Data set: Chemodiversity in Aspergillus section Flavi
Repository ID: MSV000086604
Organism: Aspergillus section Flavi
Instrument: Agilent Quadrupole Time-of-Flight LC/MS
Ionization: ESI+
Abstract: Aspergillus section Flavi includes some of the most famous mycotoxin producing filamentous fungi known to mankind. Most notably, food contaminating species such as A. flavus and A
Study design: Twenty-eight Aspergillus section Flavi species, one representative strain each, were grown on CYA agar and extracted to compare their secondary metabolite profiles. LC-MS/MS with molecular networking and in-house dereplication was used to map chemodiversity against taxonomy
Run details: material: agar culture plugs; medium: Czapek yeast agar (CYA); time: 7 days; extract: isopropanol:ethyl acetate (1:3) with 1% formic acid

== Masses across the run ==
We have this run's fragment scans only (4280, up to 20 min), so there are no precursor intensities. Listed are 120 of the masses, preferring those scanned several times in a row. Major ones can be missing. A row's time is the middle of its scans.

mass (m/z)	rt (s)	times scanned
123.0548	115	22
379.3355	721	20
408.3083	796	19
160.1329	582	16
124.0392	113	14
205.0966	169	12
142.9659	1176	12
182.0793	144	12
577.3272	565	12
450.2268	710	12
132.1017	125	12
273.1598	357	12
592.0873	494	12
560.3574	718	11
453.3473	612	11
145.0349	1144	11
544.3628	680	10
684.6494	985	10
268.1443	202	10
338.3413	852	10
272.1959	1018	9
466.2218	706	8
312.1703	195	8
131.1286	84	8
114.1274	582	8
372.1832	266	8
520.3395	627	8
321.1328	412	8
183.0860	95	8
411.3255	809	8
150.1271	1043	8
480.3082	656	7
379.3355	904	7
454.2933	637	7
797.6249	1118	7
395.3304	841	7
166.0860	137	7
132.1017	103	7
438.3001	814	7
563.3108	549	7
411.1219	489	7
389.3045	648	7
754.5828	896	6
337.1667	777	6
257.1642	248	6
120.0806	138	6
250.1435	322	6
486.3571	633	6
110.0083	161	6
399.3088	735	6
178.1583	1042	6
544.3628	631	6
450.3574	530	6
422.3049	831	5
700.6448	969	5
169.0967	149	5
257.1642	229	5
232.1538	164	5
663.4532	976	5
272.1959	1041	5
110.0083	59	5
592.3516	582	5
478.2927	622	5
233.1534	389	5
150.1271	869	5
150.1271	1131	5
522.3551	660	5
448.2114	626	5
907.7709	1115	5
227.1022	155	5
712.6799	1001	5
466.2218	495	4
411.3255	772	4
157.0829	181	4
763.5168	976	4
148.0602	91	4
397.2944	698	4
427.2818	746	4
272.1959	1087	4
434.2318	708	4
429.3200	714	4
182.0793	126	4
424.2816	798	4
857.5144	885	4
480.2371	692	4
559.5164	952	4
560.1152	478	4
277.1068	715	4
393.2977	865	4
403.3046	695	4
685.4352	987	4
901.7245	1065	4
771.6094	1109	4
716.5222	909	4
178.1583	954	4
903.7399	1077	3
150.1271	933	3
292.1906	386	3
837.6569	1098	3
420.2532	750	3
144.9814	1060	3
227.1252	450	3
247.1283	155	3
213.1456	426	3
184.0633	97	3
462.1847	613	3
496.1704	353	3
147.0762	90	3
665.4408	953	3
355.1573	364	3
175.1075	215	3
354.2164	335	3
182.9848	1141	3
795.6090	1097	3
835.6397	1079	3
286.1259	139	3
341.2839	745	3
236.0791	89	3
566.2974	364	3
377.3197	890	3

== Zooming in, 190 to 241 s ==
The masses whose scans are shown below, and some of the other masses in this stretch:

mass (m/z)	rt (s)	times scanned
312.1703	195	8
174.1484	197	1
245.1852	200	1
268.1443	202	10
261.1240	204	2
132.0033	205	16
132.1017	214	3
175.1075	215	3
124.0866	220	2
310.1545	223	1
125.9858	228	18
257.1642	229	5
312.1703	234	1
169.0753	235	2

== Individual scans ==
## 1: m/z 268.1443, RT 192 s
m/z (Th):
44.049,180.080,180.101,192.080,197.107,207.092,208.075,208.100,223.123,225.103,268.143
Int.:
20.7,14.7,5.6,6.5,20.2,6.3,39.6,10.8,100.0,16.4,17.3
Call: Level 2: Isolysergic acid amide | C16H17N3O | [M+H]+ | c1ccc2c3c(c[nH]c13)CC1C2=CC(C(N)=O)CN1C.
Peak formulas, by exact mass: 268.143: C16H18N3O+ (precursor); 223.123: C15H15N2+ (loss of CH3NO); 208.100: C14H12N2+•; 208.075: C14H10NO+ (loss of C2H8N2); 207.092: C14H11N2+ (loss of C2H7NO); 197.107: C13H13N2+ (loss of C3H5NO); 192.080: C14H10N+ (loss of C2H8N2O); 180.080: C13H10N+ (loss of C3H8N2O); 44.049: C2H6N+

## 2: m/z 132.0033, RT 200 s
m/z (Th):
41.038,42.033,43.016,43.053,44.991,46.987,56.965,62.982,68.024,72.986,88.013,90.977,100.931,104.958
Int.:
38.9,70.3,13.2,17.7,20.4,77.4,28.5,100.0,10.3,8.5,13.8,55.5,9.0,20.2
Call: Reads as inorganic or metal-containing ion.

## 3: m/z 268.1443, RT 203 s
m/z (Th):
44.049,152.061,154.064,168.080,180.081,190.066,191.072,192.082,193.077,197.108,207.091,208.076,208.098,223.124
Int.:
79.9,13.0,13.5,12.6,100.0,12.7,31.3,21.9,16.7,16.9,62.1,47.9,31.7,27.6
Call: Putatively Isolysergic acid amide (C16H17N3O, [M+H]+): CN1CC(C(N)=O)C=C2c3cccc4[nH]cc(c34)CC21.
Peak formulas, by exact mass: 223.124: C15H15N2+ (loss of CH3NO); 208.076: C14H10NO+ (loss of C2H8N2); 207.091: C14H11N2+ (loss of C2H7NO); 191.072: C14H9N+•; 190.066: C14H8N+; 180.081: C13H10N+ (loss of C3H8N2O); 168.080: C12H10N+; 154.064: C11H8N+; 44.049: C2H6N+

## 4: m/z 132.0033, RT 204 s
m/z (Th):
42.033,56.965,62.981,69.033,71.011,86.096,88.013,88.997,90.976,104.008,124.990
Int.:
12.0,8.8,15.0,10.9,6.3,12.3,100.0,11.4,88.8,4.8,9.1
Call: Probably not a sample metabolite as such: salt cluster ion, C3H4NO2Na2+. A better scan would help confirm this.

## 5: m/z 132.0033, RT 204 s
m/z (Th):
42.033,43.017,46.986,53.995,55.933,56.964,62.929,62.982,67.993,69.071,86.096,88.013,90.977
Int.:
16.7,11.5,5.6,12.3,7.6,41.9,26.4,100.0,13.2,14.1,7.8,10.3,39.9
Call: Reads as inorganic or metal-containing ion.

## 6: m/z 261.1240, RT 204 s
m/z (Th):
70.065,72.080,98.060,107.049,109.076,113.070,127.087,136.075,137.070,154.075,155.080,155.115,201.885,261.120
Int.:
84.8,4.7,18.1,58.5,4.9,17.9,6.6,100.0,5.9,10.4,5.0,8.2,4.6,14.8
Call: [M+H]+ of cyclo(tyrosyl-prolyl) (C14H16N2O3); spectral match. C1CCC2C(O)=NC(Cc3ccc(O)cc3)C(=O)N12.
Peak formulas, by exact mass: 261.120: C14H17N2O3+ (precursor); 136.075: C8H10NO+ tyrosine immonium; 113.070: C5H9N2O+; 107.049: C7H7O+ hydroxybenzyl; 98.060: C5H8NO+; 70.065: C4H8N+ pyrrolinium (proline/pyrrolidine immonium)

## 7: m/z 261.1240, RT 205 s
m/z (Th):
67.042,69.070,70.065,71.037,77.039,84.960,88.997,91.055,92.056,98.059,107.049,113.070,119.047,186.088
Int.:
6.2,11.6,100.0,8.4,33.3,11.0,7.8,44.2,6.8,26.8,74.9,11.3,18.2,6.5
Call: Likely cyclo(tyrosyl-prolyl), O=C1NC(Cc2ccc(O)cc2)C(=O)N2CCCC12 or a close isomer (C14H16N2O3, [M+H]+). Class: Carboxylic acids and derivatives.
Peak formulas, by exact mass: 113.070: C5H9N2O+; 107.049: C7H7O+; 98.059: C5H8NO+; 91.055: C7H7+; 77.039: C6H5+; 70.065: C4H8N+; 69.070: C5H9+

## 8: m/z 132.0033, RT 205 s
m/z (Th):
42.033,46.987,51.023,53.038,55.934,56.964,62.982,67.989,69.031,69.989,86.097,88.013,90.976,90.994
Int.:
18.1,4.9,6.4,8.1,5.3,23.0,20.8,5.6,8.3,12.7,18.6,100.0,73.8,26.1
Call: Probably not a sample metabolite as such: salt cluster ion, C3H4NO2Na2+. A better scan would help confirm this.

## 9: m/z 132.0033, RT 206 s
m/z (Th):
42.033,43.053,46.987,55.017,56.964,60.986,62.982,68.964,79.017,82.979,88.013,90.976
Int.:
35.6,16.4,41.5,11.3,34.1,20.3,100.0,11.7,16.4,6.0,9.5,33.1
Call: Reads as inorganic or metal-containing ion.

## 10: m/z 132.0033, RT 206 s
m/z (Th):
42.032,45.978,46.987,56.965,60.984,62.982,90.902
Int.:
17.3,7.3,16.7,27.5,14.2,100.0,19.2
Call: Reads as inorganic or metal-containing ion.

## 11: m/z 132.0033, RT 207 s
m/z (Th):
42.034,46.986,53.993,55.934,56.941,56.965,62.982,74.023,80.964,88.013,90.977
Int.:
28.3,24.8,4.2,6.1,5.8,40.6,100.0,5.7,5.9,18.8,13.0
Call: Reads as inorganic or metal-containing ion.

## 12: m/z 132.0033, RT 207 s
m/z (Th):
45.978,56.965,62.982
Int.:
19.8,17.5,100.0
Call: Reads as inorganic or metal-containing ion.

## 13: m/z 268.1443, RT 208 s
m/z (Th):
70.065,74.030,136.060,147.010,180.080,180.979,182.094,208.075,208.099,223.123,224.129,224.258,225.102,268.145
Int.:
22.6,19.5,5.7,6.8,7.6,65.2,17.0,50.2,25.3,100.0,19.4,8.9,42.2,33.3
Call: [M+H]+ of C16H17N3O; best candidate, uncertain: Ergine, CN1CC(C(N)=O)C=C2c3cccc4[nH]cc(c34)CC21.
Peak formulas, by exact mass: 268.145: C16H18N3O+ (precursor); 225.102: C14H13N2O+ (loss of C2H5N); 223.123: C15H15N2+ (loss of CH3NO); 208.099: C14H12N2+•; 208.075: C14H10NO+ (loss of C2H8N2); 180.080: C13H10N+ (loss of C3H8N2O); 70.065: C4H8N+
Chance of each structure for C16H17N3O [M+H]+: 0.67 Ergine, CN1CC(C(N)=O)C=C2c3cccc4[nH]cc(c34)CC21; 0.05 CN1CC(C(N)=O)C=C2C3=CC=CC4=NC=C(CC21)C34; 0.04 CN1CC(NC=O)C=C2c3cccc4[nH]cc(c34)CC21; 0.24 something else

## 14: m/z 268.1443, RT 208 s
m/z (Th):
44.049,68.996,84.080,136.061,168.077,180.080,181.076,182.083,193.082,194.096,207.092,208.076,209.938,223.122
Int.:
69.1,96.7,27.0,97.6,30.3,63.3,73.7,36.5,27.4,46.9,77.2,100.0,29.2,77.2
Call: Ergine, CN1CC(C(N)=O)C=C2c3cccc4[nH]cc(c34)CC21 or a close isomer (C16H17N3O, [M+H]+).
Peak formulas, by exact mass: 223.122: C15H15N2+ (loss of CH3NO); 208.076: C14H10NO+ (loss of C2H8N2); 207.092: C14H11N2+ (loss of C2H7NO); 194.096: C14H12N+ (loss of C2H6N2O); 182.083: C12H10N2+•; 181.076: C12H9N2+ (loss of C4H9NO); 180.080: C13H10N+ (loss of C3H8N2O); 84.080: C5H10N+; 44.049: C2H6N+
Chance of each structure for C16H17N3O [M+H]+: 0.42 Ergine, CN1CC(C(N)=O)C=C2c3cccc4[nH]cc(c34)CC21; 0.58 something else

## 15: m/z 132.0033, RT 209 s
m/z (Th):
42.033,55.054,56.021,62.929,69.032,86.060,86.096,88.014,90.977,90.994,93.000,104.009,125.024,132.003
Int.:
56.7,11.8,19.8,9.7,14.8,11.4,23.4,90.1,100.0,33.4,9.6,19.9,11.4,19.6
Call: Reads as inorganic or metal-containing ion. A better scan would help confirm this.

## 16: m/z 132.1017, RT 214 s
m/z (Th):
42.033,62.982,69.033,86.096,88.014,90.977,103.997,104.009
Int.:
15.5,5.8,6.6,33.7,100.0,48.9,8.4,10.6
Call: Composition C6H14NO2+; not identified further. May be an in-source fragment. Some main peaks are unassigned, so the spectrum may be mixed.

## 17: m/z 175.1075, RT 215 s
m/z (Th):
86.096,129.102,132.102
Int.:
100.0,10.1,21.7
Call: Tentatively 2-(carbamoylamino)-3-methylpentanoic acid, CCC(C)C(NC(N)=O)C(=O)O or a related isomer (C7H14N2O3, [M+H]+).
Peak formulas, by exact mass: 132.102: C6H14NO2+ (loss of HNCO); 129.102: C6H13N2O+ (loss of CH2O2); 86.096: C5H12N+ (loss of C2H3NO3)
Chance of each structure for C7H14N2O3 [M+H]+: 0.40 2-(carbamoylamino)-3-methylpentanoic acid, CCC(C)C(NC(N)=O)C(=O)O; 0.04 CC(C)CC(NC(N)=O)C(=O)O; 0.56 something else

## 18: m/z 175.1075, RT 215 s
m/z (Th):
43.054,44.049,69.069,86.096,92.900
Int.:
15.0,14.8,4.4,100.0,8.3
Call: Ion C7H15N2O3+, likely [M+H]+ of C7H14N2O3; structure open. Class: Carboxylic acids and derivatives.
Peak formulas, by exact mass: 86.096: C5H12N+ (loss of C2H3NO3); 69.069: C5H9+; 44.049: C2H6N+; 43.054: C3H7+
Chance of each structure for C7H14N2O3 [M+H]+: 0.26 CC(C)CC(NC(N)=O)C(=O)O; 0.05 CC(C)CC(N)C(=O)NC(=O)O (in silico); 0.69 something else

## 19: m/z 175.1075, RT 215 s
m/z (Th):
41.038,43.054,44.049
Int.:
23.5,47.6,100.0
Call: Ion C7H15N2O3+, likely [M+H]+ of C7H14N2O3; structure open. Class: Carboxylic acids and derivatives.
Peak formulas, by exact mass: 44.049: C2H6N+; 43.054: C3H7+; 41.038: C3H5+
Chance of each structure for C7H14N2O3 [M+H]+: 0.12 CC(C)CC(NC(N)=O)C(=O)O; 0.06 carbamoyl (2S)-2-amino-4-methylpentanoate, CC(C)CC(N)C(=O)OC(N)=O; 0.82 something else

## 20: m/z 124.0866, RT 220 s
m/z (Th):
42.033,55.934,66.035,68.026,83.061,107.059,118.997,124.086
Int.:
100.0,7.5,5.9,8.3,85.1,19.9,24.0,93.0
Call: Composition C6H10N3+; not identified further. A better scan would help confirm this.
Peak formulas, by exact mass: 124.086: C6H10N3+ (precursor); 83.061: C4H7N2+ (loss of C2H3N); 42.033: C2H4N+ (loss of C4H6N2)

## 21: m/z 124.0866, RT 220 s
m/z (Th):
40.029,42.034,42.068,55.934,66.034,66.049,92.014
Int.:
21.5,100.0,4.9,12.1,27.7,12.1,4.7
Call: Ion C6H10N3+, likely [M+H]+ of C6H9N3; structure open.
Peak formulas, by exact mass: 66.034: C4H4N+ (loss of C2H6N2); 42.034: C2H4N+ (loss of C4H6N2)
Chance of each structure for C6H9N3 [M+H]+: 0.41 2-amino-4,6-dimethylpyrimidine, Cc1cc(C)nc(N)n1; 0.13 2,5-dimethylpyrimidin-4-amine, Cc1ncc(C)c(N)n1; 0.46 something else

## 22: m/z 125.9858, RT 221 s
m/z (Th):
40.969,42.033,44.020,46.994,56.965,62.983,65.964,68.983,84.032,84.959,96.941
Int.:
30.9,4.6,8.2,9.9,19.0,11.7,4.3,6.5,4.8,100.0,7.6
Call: Reads as inorganic or metal-containing ion.

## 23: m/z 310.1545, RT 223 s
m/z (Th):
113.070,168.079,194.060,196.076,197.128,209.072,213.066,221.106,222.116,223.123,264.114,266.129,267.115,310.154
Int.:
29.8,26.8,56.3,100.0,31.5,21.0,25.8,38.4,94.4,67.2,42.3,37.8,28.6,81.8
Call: Ion C18H20N3O2+, likely [M+H]+ of C18H19N3O2; structure open.

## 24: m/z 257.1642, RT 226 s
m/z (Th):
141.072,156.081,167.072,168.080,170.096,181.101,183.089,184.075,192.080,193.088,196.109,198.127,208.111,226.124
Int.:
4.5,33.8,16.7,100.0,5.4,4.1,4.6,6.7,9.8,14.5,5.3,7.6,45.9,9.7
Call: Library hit: Chanoclavine-I; C16H20N2O; [M+H]+; CNC1Cc2c[nH]c3cccc(c23)C1C=C(C)CO.
Peak formulas, by exact mass: 208.111: C15H14N+; 198.127: C14H16N+ (loss of C2H5NO); 193.088: C14H11N+•; 181.101: C14H13+ (loss of C2H8N2O); 170.096: C12H12N+ (loss of C4H9NO); 168.080: C12H10N+ (loss of C4H11NO); 167.072: C12H9N+•; 156.081: C11H10N+

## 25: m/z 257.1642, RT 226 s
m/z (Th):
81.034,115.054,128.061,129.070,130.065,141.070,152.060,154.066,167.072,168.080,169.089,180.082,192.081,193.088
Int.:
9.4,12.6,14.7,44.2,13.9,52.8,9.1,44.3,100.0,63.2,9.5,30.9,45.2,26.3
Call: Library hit: Chanoclavine-I; C16H20N2O; [M+H]+; OCC(C)=CC1c2cccc3[nH]cc(c23)CC1NC.
Peak formulas, by exact mass: 193.088: C14H11N+•; 168.080: C12H10N+ (loss of C4H11NO); 167.072: C12H9N+•; 154.066: C11H8N+; 141.070: C11H9+; 130.065: C9H8N+ indolylmethyl (quinolinium); 129.070: C10H9+; 128.061: C10H8+•; 115.054: C9H7+

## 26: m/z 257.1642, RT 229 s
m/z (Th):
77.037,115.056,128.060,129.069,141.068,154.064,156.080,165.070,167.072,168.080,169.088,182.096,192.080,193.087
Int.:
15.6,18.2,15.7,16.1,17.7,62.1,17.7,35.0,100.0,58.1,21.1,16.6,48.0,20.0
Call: Ion C16H21N2O+, likely [M+H]+ of C16H20N2O; structure open. A better scan would help confirm this.
Peak formulas, by exact mass: 193.087: C14H11N+•; 182.096: C13H12N+ (loss of C3H9NO); 169.088: C12H11N+•; 168.080: C12H10N+ (loss of C4H11NO); 167.072: C12H9N+•; 165.070: C13H9+; 156.080: C11H10N+; 154.064: C11H8N+; 129.069: C10H9+
Chance of each structure for C16H20N2O [M+H]+: 0.32 Chanoclavine-I, CNC1Cc2c[nH]c3cccc(c23)C1C=C(C)CO; 0.16 Paliclavine, C=C(C)C(O)C1c2cccc3[nH]cc(c23)CC1NC; 0.08 CN1CC(C)(O)CC2c3cccc4[nH]cc(c34)CC21; 0.44 something else

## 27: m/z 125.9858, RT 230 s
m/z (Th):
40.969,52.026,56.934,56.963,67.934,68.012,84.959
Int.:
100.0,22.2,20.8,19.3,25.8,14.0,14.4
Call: Reads as inorganic or metal-containing ion.

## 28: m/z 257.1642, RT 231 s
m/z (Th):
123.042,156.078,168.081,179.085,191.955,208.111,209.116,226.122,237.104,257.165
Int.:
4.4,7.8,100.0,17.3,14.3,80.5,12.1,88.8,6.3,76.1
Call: Ion C16H21N2O+, likely [M+H]+ of C16H20N2O; structure open. A better scan would help confirm this.
Peak formulas, by exact mass: 257.165: C16H21N2O+ (precursor); 226.122: C15H16NO+ (loss of CH5N); 179.085: C14H11+; 168.081: C12H10N+ (loss of C4H11NO)
Chance of each structure for C16H20N2O [M+H]+: 0.12 Fumigaclavine B, CC1CN(C)C2Cc3c[nH]c4cccc(c34)C2C1O; 0.08 Chanoclavine-I, CNC1Cc2c[nH]c3cccc(c23)C1C=C(C)CO; 0.07 9,10-Dihydrolysergol, CN1CC(CO)CC2c3cccc4[nH]cc(c34)CC21; 0.06 Paliclavine, C=C(C)C(O)C1c2cccc3[nH]cc(c23)CC1NC; 0.67 something else

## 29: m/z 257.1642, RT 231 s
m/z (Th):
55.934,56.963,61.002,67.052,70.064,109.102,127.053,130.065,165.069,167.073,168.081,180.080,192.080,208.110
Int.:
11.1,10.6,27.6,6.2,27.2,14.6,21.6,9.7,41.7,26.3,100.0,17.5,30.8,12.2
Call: Ion C16H21N2O+, likely [M+H]+ of C16H20N2O; structure open.
Peak formulas, by exact mass: 180.080: C13H10N+; 168.081: C12H10N+ (loss of C4H11NO); 167.073: C12H9N+•; 165.069: C13H9+; 130.065: C9H8N+
Chance of each structure for C16H20N2O [M+H]+: 0.36 Chanoclavine-I, CNC1Cc2c[nH]c3cccc(c23)C1C=C(C)CO; 0.18 Paliclavine, C=C(C)C(O)C1c2cccc3[nH]cc(c23)CC1NC; 0.08 CN1CC(C)(O)CC2c3cccc4[nH]cc(c34)CC21; 0.38 something else

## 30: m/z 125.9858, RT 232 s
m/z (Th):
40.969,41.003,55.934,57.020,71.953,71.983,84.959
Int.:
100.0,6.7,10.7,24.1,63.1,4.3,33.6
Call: Reads as inorganic or metal-containing ion. A better scan would help confirm this.

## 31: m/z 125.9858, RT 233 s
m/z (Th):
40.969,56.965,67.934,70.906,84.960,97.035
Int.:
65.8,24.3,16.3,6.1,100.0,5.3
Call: Reads as inorganic or metal-containing ion.

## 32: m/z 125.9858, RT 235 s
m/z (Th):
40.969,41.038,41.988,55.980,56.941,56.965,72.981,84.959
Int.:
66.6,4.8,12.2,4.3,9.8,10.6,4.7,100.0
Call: Reads as inorganic or metal-containing ion.

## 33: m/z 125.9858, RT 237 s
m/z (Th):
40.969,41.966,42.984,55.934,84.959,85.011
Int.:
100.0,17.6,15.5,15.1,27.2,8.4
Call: Reads as inorganic or metal-containing ion. A better scan would help confirm this.

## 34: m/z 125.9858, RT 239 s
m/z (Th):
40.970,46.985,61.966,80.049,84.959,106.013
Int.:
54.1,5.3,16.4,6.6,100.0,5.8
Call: Reads as inorganic or metal-containing ion.

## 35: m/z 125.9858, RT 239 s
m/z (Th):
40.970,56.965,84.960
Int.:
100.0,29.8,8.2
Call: Reads as inorganic or metal-containing ion.

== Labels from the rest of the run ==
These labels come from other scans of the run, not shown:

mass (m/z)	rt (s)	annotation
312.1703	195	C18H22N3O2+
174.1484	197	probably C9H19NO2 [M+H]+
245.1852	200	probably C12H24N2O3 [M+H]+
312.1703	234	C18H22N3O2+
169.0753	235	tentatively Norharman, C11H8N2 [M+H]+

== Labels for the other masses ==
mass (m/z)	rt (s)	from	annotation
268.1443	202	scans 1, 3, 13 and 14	putatively Isolysergic acid amide, C16H17N3O [M+H]+
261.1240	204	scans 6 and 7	putatively cyclo(tyrosyl-prolyl), C14H16N2O3 [M+H]+
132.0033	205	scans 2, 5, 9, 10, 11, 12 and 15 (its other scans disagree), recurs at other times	probably an inorganic or metal-containing ion (perhaps background, or a peak's tail)
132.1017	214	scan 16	probably C6H14NO2+ (the spectrum may be mixed)
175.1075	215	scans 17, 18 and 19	tentatively 2-(carbamoylamino)-3-methylpentanoic acid or an isomer, C7H14N2O3 [M+H]+
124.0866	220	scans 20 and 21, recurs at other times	probably C6H9N3 [M+H]+ (perhaps background, or a peak's tail)
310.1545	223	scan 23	probably C18H19N3O2 [M+H]+
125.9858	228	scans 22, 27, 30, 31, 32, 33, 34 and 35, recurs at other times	probably an inorganic or metal-containing ion (perhaps background, or a peak's tail)
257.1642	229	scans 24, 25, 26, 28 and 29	putatively Chanoclavine-I, C16H20N2O [M+H]+